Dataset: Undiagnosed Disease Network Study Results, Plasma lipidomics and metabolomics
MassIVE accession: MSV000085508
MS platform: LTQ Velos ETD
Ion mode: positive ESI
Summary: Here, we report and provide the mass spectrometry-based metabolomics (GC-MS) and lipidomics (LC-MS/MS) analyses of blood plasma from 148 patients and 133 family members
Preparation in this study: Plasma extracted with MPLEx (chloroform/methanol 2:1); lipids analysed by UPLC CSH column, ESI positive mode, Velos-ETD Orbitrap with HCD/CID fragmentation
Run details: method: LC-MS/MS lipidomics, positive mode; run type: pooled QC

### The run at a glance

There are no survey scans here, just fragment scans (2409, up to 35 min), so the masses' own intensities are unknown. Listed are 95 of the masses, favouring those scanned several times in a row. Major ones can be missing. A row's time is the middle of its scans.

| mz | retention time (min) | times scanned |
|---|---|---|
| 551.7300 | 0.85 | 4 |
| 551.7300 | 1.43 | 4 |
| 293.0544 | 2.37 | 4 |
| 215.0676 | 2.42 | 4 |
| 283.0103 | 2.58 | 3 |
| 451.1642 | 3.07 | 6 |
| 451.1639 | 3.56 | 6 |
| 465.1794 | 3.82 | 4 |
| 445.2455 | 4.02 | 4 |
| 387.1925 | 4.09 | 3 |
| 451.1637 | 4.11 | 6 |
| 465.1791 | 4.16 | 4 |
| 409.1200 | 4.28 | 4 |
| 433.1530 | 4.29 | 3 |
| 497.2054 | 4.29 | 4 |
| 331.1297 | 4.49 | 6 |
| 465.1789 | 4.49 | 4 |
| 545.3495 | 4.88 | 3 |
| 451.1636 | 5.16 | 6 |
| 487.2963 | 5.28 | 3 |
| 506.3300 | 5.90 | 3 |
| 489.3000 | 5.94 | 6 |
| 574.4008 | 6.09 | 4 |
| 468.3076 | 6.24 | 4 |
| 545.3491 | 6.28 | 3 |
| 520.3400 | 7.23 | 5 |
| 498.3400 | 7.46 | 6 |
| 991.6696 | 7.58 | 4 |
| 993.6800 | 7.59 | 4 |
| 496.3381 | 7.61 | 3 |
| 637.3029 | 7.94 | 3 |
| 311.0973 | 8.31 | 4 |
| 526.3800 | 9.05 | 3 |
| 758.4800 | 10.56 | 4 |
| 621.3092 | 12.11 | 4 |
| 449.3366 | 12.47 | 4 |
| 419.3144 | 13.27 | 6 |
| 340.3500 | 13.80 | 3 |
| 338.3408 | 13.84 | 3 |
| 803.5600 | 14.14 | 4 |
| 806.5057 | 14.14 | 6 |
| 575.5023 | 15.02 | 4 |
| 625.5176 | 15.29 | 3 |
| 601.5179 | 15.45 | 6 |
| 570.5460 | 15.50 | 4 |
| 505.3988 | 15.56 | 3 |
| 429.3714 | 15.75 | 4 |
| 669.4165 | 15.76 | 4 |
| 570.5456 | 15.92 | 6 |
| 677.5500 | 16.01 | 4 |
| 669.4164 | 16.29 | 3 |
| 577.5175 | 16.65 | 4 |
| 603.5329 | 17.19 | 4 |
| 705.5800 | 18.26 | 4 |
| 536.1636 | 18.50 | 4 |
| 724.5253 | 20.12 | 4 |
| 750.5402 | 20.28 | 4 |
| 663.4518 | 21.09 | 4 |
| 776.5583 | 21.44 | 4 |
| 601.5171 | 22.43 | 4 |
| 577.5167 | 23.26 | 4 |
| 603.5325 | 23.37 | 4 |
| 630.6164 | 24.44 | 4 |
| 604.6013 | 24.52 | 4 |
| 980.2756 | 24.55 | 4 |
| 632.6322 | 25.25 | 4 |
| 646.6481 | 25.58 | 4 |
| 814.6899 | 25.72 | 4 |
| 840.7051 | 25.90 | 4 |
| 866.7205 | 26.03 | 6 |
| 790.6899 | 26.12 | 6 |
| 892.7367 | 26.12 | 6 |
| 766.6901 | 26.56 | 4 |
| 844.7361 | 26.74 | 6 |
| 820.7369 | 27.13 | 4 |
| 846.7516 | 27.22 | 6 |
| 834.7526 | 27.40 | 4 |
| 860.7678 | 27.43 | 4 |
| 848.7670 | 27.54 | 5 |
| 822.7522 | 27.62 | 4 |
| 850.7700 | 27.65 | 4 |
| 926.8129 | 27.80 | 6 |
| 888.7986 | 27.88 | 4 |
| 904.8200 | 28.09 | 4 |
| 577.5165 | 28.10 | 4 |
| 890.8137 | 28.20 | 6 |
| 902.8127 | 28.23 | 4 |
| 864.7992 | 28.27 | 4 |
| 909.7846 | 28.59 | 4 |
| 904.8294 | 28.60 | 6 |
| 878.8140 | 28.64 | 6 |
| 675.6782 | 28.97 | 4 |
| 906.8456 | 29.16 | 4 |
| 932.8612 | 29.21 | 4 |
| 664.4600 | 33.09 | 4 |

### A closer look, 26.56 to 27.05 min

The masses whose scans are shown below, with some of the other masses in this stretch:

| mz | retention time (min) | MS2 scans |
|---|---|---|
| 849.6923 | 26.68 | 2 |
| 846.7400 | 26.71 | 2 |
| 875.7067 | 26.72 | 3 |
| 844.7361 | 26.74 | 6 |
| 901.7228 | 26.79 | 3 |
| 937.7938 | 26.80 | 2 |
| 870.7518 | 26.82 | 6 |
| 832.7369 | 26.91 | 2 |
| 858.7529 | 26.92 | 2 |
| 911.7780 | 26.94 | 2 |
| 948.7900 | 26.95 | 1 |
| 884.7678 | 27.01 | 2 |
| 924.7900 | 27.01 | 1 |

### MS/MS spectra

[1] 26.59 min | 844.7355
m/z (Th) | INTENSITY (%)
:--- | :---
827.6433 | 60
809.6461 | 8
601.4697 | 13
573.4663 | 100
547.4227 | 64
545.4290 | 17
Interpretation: Best ion formula, uncertain: C53H98NO6+. Some main peaks are unassigned, so the spectrum may be mixed.

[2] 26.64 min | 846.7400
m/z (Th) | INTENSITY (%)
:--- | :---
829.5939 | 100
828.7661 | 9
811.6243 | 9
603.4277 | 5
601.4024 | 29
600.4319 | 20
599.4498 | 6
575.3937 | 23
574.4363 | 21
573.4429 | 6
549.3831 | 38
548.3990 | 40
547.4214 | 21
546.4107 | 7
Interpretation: Best ion formula, uncertain: C53H98NO6+. What was isolated is the M+2 isotope of that ion.

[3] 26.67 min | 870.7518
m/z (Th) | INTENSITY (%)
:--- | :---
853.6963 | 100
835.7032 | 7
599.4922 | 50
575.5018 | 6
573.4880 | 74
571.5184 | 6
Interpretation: Composition C55H100NO6+; not identified further. Class: Glycerolipids.
Fragment ions:
- m/z 599.4922 C38H65NO4+•
- m/z 575.5018 C37H67O4+
- m/z 573.4880 C37H65O4+

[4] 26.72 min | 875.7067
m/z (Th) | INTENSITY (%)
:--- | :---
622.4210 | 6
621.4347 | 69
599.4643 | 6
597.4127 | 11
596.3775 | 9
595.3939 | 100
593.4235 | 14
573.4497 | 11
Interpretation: Best ion formula, uncertain: C55H96NaO6+.
Fragment ions:
- m/z 595.3939 C35H56NaO6+

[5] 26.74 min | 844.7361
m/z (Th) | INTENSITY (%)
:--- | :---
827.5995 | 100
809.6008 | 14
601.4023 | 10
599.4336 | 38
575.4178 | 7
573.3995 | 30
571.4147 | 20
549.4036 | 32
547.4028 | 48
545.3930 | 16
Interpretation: Best ion formula, uncertain: C53H98NO6+. This scan alone may not settle the call. Some main peaks are unassigned, so the spectrum may be mixed.

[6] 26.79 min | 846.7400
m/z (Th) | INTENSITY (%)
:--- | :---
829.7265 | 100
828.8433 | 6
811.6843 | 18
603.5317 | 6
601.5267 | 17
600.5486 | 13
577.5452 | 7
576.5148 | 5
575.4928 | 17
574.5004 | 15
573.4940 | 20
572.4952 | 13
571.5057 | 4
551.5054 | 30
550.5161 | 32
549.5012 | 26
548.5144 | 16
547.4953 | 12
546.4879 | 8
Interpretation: Best ion formula, uncertain: C53H98NO6+. What was isolated is the M+2 isotope of that ion.

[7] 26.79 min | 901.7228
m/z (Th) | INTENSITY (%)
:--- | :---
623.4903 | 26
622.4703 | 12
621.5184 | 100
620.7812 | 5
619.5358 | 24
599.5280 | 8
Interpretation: Best ion formula, uncertain: C57H98NaO6+.
Fragment ions:
- m/z 621.5184 C40H70NaO3+

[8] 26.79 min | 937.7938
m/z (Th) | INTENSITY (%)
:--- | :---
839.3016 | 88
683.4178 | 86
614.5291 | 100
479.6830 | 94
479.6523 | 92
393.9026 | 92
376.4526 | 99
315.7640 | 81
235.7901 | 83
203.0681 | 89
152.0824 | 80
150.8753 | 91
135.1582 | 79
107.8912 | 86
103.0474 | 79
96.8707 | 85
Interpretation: Best ion formula, uncertain: C59H105N2O6+. This ion alone may not settle the call.

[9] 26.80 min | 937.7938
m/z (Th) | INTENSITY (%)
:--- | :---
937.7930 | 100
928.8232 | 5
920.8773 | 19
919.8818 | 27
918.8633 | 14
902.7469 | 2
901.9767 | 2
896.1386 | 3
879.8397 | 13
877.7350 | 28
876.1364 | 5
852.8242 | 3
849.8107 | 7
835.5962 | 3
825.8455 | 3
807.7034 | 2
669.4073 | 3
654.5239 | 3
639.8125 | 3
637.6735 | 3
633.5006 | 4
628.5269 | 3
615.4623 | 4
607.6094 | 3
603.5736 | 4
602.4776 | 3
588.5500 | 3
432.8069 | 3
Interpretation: Best ion formula, uncertain: C59H105N2O6+. This ion alone may not settle the call.

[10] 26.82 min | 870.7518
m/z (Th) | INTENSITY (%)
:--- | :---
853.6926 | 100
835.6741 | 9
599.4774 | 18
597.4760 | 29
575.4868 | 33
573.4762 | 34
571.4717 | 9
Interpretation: Best ion formula, uncertain: C55H100NO6+. Some main peaks are unassigned, so the spectrum may be mixed.

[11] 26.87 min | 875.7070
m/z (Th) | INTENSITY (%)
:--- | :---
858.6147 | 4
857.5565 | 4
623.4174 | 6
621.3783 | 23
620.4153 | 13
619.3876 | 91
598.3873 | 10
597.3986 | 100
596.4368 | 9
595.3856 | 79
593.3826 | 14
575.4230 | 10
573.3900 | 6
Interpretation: Composition C55H96NaO6+; not identified further. This scan alone may not settle the call. Some main peaks are unassigned, so the spectrum may be mixed.

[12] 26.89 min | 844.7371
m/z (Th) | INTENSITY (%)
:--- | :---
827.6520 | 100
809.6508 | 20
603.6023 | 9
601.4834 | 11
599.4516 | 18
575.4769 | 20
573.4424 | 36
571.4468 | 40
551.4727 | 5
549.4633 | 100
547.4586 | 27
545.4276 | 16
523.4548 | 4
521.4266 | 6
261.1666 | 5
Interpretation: Best ion formula, uncertain: C53H98NO6+. Some main peaks are unassigned, so the spectrum may be mixed.

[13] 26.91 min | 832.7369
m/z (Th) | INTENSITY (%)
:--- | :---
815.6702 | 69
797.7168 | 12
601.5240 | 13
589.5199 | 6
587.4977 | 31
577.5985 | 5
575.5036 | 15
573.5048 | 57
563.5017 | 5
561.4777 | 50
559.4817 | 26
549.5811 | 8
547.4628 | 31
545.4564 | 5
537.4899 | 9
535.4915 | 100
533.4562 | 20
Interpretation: Composition C52H98NO6+; not identified further.

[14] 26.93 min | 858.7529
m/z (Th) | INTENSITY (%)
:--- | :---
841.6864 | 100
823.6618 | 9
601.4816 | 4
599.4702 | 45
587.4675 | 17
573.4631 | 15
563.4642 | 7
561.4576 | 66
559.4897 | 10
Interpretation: Best ion formula, uncertain: C54H100NO6+. Some main peaks are unassigned, so the spectrum may be mixed.

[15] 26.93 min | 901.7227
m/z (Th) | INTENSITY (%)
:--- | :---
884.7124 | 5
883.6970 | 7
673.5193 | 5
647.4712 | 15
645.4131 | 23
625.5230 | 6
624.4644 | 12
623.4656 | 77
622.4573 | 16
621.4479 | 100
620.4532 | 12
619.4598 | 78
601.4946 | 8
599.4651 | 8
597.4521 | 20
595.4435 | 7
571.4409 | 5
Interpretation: Best ion formula, uncertain: C57H98NaO6+.
Fragment ions:
- m/z 597.4521 C38H61O5+

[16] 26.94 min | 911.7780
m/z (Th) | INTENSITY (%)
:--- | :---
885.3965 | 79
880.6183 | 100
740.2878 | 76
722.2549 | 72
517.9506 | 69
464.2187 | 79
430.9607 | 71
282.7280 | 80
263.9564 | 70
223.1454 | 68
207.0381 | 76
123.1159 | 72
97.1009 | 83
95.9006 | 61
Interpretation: Best ion formula, uncertain: C57H103N2O6+. This ion alone may not settle the call.

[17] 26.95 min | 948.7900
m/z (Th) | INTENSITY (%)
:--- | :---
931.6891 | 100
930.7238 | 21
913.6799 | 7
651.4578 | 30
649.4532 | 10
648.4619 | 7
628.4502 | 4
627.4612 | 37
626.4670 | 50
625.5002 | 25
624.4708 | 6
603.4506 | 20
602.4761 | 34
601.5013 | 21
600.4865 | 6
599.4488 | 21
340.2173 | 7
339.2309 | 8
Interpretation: Best ion formula, uncertain: C61H104NO6+. What was isolated is the M+2 isotope of that ion.

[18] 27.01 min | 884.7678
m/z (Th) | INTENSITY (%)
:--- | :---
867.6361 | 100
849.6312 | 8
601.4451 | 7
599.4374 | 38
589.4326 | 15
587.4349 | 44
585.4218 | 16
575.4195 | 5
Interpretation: Best ion formula, uncertain: C56H102NO6+. This scan alone may not settle the call. Some main peaks are unassigned, so the spectrum may be mixed.

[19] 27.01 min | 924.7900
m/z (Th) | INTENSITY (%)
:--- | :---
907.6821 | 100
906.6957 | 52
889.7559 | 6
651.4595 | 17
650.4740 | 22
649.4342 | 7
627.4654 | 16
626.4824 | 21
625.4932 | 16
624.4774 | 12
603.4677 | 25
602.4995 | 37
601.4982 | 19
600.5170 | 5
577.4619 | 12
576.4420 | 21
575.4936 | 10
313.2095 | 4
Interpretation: Composition C59H104NO6+; not identified further. What was isolated is the M+2 isotope of that ion.

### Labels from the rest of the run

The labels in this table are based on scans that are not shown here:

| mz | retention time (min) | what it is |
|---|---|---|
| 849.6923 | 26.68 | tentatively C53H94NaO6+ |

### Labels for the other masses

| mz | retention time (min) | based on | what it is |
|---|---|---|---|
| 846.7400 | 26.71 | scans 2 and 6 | perhaps an isotope peak of C53H98NO6+ |
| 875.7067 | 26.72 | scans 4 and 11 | tentatively C55H96NaO6+ |
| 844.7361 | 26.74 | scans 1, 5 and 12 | tentatively C53H98NO6+ (the spectrum may be mixed) |
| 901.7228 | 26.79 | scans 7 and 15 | tentatively C57H98NaO6+ |
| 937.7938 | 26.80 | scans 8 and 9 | tentatively C59H105N2O6+ |
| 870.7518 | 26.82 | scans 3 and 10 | C55H100NO6+ |
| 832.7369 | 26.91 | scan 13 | probably C52H98NO6+ |
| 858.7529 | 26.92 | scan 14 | tentatively C54H100NO6+ (the spectrum may be mixed) |
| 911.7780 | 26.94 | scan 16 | tentatively C57H103N2O6+ |
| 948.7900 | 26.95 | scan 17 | perhaps an isotope peak of C61H104NO6+ |
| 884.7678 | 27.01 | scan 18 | tentatively C56H102NO6+ (the spectrum may be mixed) |
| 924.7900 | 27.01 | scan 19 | perhaps an isotope peak of C59H104NO6+ |